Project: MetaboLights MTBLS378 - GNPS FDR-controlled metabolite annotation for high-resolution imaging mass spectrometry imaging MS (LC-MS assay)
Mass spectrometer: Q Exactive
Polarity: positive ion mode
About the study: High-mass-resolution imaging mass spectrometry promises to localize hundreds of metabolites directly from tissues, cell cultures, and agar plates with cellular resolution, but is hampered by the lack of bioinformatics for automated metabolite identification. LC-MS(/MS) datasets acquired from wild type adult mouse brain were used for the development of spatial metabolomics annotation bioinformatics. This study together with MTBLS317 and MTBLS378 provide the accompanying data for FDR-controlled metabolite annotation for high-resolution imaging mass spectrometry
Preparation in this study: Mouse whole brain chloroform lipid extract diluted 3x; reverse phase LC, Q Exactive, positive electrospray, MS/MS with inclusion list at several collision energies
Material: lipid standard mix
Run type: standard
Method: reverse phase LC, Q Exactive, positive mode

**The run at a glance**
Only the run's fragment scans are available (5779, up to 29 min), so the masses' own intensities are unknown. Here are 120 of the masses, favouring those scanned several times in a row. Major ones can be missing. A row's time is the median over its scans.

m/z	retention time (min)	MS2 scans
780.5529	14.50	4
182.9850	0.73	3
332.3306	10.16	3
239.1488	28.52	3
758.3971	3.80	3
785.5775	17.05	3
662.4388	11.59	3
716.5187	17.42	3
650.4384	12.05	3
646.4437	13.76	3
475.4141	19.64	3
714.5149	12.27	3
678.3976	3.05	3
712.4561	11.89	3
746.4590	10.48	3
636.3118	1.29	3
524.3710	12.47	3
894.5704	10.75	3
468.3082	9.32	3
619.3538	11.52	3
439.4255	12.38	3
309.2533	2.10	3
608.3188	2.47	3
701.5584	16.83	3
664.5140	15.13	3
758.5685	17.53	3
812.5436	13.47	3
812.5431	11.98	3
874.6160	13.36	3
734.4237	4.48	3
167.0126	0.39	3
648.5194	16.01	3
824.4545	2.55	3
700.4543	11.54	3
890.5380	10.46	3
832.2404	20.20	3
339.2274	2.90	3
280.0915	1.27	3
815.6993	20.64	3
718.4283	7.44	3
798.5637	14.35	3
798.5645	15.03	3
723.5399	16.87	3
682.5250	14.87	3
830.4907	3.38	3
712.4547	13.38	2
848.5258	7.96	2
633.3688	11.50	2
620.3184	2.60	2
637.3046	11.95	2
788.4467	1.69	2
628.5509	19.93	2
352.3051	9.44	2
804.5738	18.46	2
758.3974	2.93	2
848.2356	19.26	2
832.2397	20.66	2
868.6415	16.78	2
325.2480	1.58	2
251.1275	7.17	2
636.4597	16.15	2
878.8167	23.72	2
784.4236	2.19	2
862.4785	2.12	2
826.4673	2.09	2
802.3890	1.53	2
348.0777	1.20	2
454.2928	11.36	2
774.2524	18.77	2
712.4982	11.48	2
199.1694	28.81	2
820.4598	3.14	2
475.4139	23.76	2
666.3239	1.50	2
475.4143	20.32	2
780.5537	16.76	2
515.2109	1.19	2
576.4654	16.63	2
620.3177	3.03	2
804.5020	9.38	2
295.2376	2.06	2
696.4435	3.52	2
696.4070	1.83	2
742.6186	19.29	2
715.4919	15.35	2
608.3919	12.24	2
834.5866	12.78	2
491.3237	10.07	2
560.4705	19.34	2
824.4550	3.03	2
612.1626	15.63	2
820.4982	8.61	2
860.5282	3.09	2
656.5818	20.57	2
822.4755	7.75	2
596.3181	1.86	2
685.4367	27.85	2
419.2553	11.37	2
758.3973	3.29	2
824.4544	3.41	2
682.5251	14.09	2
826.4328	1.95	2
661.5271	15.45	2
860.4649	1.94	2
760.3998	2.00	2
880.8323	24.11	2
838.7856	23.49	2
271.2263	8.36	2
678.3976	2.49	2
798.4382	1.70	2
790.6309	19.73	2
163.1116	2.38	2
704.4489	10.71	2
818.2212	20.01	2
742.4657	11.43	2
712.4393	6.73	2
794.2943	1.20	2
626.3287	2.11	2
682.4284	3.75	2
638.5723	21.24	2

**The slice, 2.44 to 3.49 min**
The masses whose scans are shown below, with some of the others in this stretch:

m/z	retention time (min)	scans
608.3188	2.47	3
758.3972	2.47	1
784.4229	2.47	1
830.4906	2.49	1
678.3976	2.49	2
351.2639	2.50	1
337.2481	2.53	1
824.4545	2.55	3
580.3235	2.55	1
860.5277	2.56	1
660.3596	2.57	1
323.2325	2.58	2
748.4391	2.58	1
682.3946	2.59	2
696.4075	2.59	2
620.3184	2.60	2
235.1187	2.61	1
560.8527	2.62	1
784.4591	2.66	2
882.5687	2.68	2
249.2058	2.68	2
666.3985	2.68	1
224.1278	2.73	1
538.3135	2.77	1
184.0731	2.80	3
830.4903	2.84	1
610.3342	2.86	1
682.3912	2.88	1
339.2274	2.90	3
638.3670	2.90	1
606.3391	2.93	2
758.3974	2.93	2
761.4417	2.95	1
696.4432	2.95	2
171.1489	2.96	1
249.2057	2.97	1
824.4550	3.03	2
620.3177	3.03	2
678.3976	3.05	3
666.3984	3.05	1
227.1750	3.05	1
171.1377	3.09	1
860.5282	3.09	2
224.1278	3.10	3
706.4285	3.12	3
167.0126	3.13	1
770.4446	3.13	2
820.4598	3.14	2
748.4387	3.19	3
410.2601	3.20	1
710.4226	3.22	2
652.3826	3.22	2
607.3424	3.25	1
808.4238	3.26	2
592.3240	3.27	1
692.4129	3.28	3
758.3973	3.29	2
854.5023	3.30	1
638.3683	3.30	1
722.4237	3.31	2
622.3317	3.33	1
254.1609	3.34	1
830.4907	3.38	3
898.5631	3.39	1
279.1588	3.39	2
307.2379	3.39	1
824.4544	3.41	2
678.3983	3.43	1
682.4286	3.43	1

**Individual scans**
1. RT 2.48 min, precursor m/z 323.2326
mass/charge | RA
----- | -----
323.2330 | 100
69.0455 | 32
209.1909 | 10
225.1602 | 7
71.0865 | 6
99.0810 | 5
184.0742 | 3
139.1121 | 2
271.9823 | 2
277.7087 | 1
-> Ion C18H31N2O3+; neutral C18H30N2O3, RDBE 5; structure open.
Assigned peaks: 69.0455 C3H5N2+; 71.0865 C5H11+; 99.0810 C6H11O+; 139.1121 C9H15O+; 209.1909 C14H25O+; 225.1602 C12H21N2O2+ (C6H10O lost); 323.2330 C18H31N2O3+ precursor

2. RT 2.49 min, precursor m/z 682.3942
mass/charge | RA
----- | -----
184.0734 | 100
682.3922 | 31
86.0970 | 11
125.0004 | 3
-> Fragments with one fitting formula: 86.0970 C5H12N+. Ranked ion formulas (unconfirmed): C39H56NO9+ 0.46.

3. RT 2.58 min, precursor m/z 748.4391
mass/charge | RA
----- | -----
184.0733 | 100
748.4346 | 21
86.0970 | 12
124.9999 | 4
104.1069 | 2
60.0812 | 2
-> Fragments with one fitting formula: 86.0970 C5H12N+. Ranked ion formulas (unconfirmed): C37H67NO12P+ 0.60; C42H63NNaO9+ 0.11. Top candidate: [M+H]+ of C37H66NO12P.

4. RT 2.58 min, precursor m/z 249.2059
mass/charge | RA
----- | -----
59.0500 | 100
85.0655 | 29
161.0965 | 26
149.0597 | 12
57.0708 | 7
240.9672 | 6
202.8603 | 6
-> Composition C13H29O4+; not identified further. Estimated probability 0.98. Class: Organooxygen compounds.
Ranked candidates for C13H28O4 [M+H]+: Tripropylene glycol butyl ether, CCCCOC(CC)OC(C)COC(O)CC: 7%; 2-[2-[2-(2-methylpropoxy)propoxy]propoxy]propan-1-ol, CC(C)COC(C)COC(C)COC(C)CO: 4%; none of these: 89%
Assigned peaks: 57.0708 C4H9+; 59.0500 C3H7O+; 85.0655 C5H9O+

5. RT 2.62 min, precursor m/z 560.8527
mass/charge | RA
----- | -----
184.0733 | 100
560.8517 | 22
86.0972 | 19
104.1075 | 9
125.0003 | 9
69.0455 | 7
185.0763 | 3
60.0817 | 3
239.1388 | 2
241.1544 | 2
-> Fragments with one fitting formula: 104.1075 C5H14NO+, 86.0972 C5H12N+, 69.0455 C3H5N2+.

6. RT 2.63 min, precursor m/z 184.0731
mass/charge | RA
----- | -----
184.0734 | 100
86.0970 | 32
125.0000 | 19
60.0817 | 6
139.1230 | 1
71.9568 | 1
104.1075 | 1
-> Composition C5H15NO4P+; not identified further. Estimated probability 1.00.
Assigned peaks: 60.0817 C3H10N+; 86.0970 C5H12N+ (H3PO4 lost)

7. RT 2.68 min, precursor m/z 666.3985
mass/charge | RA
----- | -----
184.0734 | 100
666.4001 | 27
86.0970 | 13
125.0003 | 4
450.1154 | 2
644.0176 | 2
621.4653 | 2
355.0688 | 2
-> Probably PC 24:2;O3, C32H60NO11P, as [M+H]+. Estimated probability 0.85.
Assigned peaks: 86.0970 C5H12N+; 666.4001 C32H61NO11P+ precursor

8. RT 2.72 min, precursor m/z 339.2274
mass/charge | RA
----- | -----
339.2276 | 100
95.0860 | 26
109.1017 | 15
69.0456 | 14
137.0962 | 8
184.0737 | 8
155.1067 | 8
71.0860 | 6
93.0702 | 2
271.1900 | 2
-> Tentative composition C18H31N2O4+. Estimated probability 0.65.
Assigned peaks: 69.0456 C3H5N2+; 71.0860 C5H11+; 93.0702 C7H9+; 95.0860 C7H11+; 109.1017 C8H13+; 137.0962 C9H13O+; 155.1067 C9H15O2+; 339.2276 C18H31N2O4+ precursor

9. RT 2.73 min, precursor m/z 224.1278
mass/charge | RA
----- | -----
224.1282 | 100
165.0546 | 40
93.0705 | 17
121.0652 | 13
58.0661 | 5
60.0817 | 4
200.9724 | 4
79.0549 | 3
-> Composition C12H18NO3+; not identified further. Estimated probability 1.00.
Assigned peaks: 58.0661 C3H8N+; 60.0817 C3H10N+; 79.0549 C6H7+; 93.0705 C7H9+; 121.0652 C8H9O+; 165.0546 C9H9O3+ (C3H9N lost); 224.1282 C12H18NO3+ precursor

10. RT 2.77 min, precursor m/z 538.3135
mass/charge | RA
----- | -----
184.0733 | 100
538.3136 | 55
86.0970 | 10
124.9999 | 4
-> A weak lead: PC 17:1;O, C25H48NO9P, [M+H]+. Estimated probability 0.55.
Assigned peaks: 86.0970 C5H12N+; 538.3136 C25H49NO9P+ precursor

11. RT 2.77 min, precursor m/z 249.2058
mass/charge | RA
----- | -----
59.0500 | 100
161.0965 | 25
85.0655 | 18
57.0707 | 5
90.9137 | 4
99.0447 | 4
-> Ion C13H29O4+, likely [M+H]+ of C13H28O4; structure open. Estimated probability 0.70.
Ranked candidates for C13H28O4 [M+H]+: Tripropylene glycol butyl ether, CCCCOC(CC)OC(C)COC(O)CC: 7%; 2-[2-[2-(2-methylpropoxy)propoxy]propoxy]propan-1-ol, CC(C)COC(C)COC(C)COC(C)CO: 4%; none of these: 89%
Assigned peaks: 57.0707 C4H9+; 59.0500 C3H7O+; 85.0655 C5H9O+

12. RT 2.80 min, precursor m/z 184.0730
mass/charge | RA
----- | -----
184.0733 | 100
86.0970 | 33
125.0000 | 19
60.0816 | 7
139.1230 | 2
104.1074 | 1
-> Composition C5H15NO4P+; not identified further. Estimated probability 1.00.
Assigned peaks: 60.0816 C3H10N+; 86.0970 C5H12N+ (H3PO4 lost)

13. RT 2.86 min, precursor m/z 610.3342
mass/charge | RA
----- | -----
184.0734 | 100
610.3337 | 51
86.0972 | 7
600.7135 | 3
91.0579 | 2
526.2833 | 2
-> Fragments with one fitting formula: 86.0972 C5H12N+. Ranked ion formulas (unconfirmed): C33H49NNaO8+ 0.34.

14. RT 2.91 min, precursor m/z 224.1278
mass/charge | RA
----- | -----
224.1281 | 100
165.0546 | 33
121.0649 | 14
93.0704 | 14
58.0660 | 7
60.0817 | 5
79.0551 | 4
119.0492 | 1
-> Composition C12H18NO3+; not identified further. Estimated probability 1.00.
Ranked candidates for C12H18NO3 [M]+: tyrosine betaine, C[N+](C)(C)C(Cc1ccc(O)cc1)C(=O)O: 10%; C[N+](C)(C)CC(OC(=O)O)c1ccccc1 (in silico): 5%; none of these: 85%
Assigned peaks: 58.0660 C3H8N+; 60.0817 C3H10N+; 79.0551 C6H7+; 93.0704 C7H9+; 119.0492 C8H7O+; 121.0649 C8H9O+; 165.0546 C9H9O3+ (C3H9N lost); 224.1281 C12H18NO3+ precursor

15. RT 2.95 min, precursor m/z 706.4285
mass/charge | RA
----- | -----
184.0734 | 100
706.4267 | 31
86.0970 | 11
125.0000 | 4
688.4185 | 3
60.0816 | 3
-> Tentative composition C35H65NO11P+.
Assigned peaks: 86.0970 C5H12N+; 706.4267 C35H65NO11P+ precursor

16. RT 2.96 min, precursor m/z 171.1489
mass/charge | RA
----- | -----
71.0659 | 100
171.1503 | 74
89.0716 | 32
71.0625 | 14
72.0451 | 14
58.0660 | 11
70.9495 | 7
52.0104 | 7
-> Composition C9H19N2O+; not identified further. A better scan would help confirm this.

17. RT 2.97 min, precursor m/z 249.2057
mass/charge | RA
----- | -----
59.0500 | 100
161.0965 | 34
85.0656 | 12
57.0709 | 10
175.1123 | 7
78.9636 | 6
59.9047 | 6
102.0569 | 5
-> Composition C13H29O4+; not identified further. Estimated probability 0.98.
Ranked candidates for C13H28O4 [M+H]+: Tripropylene glycol butyl ether, CCCCOC(CC)OC(C)COC(O)CC: 7%; 2-[2-[2-(2-methylpropoxy)propoxy]propoxy]propan-1-ol, CC(C)COC(C)COC(C)COC(C)CO: 4%; none of these: 89%
Assigned peaks: 57.0709 C4H9+; 59.0500 C3H7O+; 85.0656 C5H9O+

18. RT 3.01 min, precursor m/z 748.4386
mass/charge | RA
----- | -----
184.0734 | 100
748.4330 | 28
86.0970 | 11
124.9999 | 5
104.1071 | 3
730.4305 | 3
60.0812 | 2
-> Fragments with one fitting formula: 86.0970 C5H12N+. Ranked ion formulas (unconfirmed): C37H67NO12P+ 0.68; C42H63NNaO9+ 0.23. Top candidate: [M+H]+ of C37H66NO12P.

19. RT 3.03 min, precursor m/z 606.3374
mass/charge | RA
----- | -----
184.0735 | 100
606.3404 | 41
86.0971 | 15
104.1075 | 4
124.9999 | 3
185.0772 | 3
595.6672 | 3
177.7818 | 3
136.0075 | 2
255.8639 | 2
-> Tentative composition C29H53NO10P+. Estimated probability 0.67.
Assigned peaks: 86.0971 C5H12N+; 606.3404 C29H53NO10P+ precursor

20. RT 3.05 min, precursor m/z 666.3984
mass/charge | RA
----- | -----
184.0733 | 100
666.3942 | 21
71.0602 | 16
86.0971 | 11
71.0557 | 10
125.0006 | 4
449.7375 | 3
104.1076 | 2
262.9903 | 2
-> Probably PC 24:2;O3, C32H60NO11P, as [M+H]+. Estimated probability 0.84.
Assigned peaks: 86.0971 C5H12N+; 666.3942 C32H61NO11P+ precursor

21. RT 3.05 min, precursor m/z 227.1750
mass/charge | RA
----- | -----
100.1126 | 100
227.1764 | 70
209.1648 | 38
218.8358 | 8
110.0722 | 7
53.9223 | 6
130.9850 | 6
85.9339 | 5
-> Ion C12H23N2O2+, likely [M+H]+ of C12H22N2O2; structure open. Estimated probability 0.87.
Assigned peaks: 100.1126 C6H14N+; 209.1648 C12H21N2O+ (H2O lost); 227.1764 C12H23N2O2+ precursor

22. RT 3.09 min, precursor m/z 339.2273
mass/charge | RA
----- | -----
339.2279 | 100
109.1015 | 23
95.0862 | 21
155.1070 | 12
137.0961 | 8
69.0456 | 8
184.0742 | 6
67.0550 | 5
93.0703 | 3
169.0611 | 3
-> Tentative composition C18H31N2O4+. Estimated probability 0.65.
Assigned peaks: 67.0550 C5H7+; 69.0456 C3H5N2+; 93.0703 C7H9+; 95.0862 C7H11+; 109.1015 C8H13+; 137.0961 C9H13O+; 155.1070 C9H15O2+; 169.0611 C7H9N2O3+; 339.2279 C18H31N2O4+ precursor

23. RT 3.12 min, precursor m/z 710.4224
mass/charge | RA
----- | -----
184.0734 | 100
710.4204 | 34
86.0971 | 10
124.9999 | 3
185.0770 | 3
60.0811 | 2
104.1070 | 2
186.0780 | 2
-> Tentatively CCCCCOC(=O)CCCCCCC(=O)OCC(COP(=O)([O-])OCC[N+](C)(C)C)OC(=O)CCCCCCC(=O)OCCCCC or a related isomer (C34H64NO12P, [M+H]+). Estimated probability 0.53.
Ranked candidates for C34H64NO12P [M+H]+: CCCCCOC(=O)CCCCCCC(=O)OCC(COP(=O)([O-])OCC[N+](C)(C)C)OC(=O)CCCCCCC(=O)OCCCCC: 14%; CCCCCCCCOC(=O)CCCCCCCC(=O)OCC(COP(=O)([O-])OCC[N+](C)(C)C)OC(=O)CCCCCCCC(=O)O (in silico): 3%; none of these: 83%
Assigned peaks: 86.0971 C5H12N+; 710.4204 C34H65NO12P+ precursor

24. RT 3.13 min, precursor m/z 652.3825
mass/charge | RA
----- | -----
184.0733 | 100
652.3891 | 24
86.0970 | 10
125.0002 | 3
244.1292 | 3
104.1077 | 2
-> Tentative composition C31H59NO11P+.
Assigned peaks: 86.0970 C5H12N+; 652.3891 C31H59NO11P+ precursor

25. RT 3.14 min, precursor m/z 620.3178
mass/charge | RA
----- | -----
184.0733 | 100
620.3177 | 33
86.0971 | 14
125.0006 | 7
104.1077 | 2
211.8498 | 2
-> Fragments with one fitting formula: 86.0971 C5H12N+. Ranked ion formulas (unconfirmed): C29H51NO11P+ 0.23.

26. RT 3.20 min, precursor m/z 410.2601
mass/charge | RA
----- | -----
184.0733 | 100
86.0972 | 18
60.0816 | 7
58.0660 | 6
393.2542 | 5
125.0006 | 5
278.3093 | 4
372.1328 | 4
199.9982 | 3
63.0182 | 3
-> Fragments with one fitting formula: 86.0972 C5H12N+, 60.0816 C3H10N+, 58.0660 C3H8N+.

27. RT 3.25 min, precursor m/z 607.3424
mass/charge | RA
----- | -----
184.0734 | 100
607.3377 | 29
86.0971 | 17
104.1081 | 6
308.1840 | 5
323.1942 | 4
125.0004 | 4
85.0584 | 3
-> Fragments with one fitting formula: 104.1081 C5H14NO+, 86.0971 C5H12N+.

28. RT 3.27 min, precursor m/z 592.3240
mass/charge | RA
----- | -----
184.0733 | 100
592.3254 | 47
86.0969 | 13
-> Fragments with one fitting formula: 86.0969 C5H12N+. Ranked ion formulas (unconfirmed): C28H51NO10P+ 0.59; C33H47NNaO7+ 0.33. Top candidate: [M+H]+ of C28H50NO10P.

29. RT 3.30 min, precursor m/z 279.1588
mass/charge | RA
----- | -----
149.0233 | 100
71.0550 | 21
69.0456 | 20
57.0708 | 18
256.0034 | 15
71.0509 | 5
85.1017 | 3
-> Tentatively Dibutyl phthalate, CCCCOC(=O)c1ccccc1C(=O)OCCCC or a related isomer (C16H22O4, [M+H]+). Estimated probability 0.53.
Assigned peaks: 57.0708 C4H9+; 149.0233 C8H5O3+

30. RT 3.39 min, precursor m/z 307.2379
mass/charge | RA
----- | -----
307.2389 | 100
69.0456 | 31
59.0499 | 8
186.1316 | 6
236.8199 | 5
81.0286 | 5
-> Ion C18H31N2O2+, likely [M+H]+ of C18H30N2O2; structure open. Estimated probability 0.72.
Assigned peaks: 59.0499 C3H7O+; 69.0456 C3H5N2+; 307.2389 C18H31N2O2+ precursor

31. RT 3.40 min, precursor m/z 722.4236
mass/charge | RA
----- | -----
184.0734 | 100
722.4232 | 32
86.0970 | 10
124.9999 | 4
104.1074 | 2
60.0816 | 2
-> Fragments with one fitting formula: 86.0970 C5H12N+. Ranked ion formulas (unconfirmed): C35H65NO12P+ 0.86. Top candidate: [M+H]+ of C35H64NO12P.

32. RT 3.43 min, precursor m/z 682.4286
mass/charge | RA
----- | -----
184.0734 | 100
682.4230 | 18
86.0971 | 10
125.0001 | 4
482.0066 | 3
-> Fragments with one fitting formula: 86.0971 C5H12N+. Ranked ion formulas (unconfirmed): C38H61NNaO8+ 0.31.

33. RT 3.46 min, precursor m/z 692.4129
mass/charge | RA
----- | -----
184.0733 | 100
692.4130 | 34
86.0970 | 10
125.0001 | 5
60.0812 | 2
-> Ion C34H63NO11P+, likely [M+H]+ of C34H62NO11P; structure open. Estimated probability 0.89.
Assigned peaks: 86.0970 C5H12N+; 692.4130 C34H63NO11P+ precursor

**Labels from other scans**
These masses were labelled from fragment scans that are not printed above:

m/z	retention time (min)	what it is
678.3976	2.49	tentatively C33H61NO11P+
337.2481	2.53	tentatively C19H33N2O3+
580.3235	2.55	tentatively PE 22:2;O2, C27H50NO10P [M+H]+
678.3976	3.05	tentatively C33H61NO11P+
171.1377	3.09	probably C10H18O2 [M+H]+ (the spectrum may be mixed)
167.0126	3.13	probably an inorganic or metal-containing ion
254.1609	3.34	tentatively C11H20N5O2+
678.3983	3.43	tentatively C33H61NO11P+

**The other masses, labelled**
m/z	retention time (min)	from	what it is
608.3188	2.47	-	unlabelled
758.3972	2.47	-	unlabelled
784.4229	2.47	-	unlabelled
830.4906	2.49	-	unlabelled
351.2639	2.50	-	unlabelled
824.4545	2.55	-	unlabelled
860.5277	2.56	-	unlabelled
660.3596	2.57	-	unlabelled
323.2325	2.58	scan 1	C18H31N2O3+
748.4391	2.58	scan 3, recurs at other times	unlabelled (perhaps background, or a peak's tail)
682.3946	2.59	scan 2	unlabelled
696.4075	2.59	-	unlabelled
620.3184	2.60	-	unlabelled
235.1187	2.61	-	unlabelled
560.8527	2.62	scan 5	unlabelled
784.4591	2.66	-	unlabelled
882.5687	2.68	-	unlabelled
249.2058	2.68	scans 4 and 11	probably C13H28O4 [M+H]+
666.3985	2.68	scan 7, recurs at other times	likely PC 24:2;O3, C32H60NO11P [M+H]+ (perhaps background, or a peak's tail)
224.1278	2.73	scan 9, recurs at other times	C12H18NO3+ (perhaps background, or a peak's tail)
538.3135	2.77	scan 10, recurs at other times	tentatively PC 17:1;O, C25H48NO9P [M+H]+ (perhaps background, or a peak's tail)
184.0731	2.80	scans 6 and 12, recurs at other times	C5H15NO4P+ (perhaps background, or a peak's tail)
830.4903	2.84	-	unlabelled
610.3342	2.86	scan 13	unlabelled
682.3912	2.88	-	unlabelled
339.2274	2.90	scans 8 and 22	tentatively C18H31N2O4+
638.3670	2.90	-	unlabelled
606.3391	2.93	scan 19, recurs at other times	tentatively C29H53NO10P+ (perhaps background, or a peak's tail)
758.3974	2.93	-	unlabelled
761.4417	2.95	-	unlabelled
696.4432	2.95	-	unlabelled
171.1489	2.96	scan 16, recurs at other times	probably C9H19N2O+ (perhaps background, or a peak's tail)
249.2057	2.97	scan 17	C13H29O4+
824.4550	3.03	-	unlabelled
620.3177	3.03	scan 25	unlabelled
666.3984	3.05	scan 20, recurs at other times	likely PC 24:2;O3, C32H60NO11P [M+H]+ (perhaps background, or a peak's tail)
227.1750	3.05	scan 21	probably C12H22N2O2 [M+H]+
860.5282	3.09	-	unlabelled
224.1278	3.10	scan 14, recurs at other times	C12H18NO3+ (perhaps background, or a peak's tail)
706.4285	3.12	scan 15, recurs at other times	tentatively C35H65NO11P+ (perhaps background, or a peak's tail)
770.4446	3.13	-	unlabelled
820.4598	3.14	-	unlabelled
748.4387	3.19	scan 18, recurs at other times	unlabelled (perhaps background, or a peak's tail)
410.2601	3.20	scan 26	unlabelled
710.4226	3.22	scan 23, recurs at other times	tentatively CCCCCOC(=O)CCCCCCC(=O)OCC(COP(=O)([O-])OCC[N+](C)(C)C)OC(=O)CCCCCCC(=O)OCCCCC or an isomer, C34H64NO12P [M+H]+ (perhaps background, or a peak's tail)
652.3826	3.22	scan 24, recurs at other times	tentatively C31H59NO11P+ (perhaps background, or a peak's tail)
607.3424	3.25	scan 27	unlabelled
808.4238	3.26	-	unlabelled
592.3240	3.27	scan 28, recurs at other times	unlabelled (perhaps background, or a peak's tail)
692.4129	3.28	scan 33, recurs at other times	probably C34H62NO11P [M+H]+ (perhaps background, or a peak's tail)
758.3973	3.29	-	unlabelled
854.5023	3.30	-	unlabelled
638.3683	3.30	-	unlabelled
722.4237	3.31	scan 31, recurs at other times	unlabelled (perhaps background, or a peak's tail)
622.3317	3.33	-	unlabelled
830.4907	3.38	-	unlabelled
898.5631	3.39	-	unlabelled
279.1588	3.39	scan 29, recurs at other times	tentatively Dibutyl phthalate or an isomer, C16H22O4 [M+H]+, usually a lab contaminant (perhaps background, or a peak's tail)
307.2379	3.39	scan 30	probably C18H30N2O2 [M+H]+
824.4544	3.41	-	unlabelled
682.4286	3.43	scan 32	unlabelled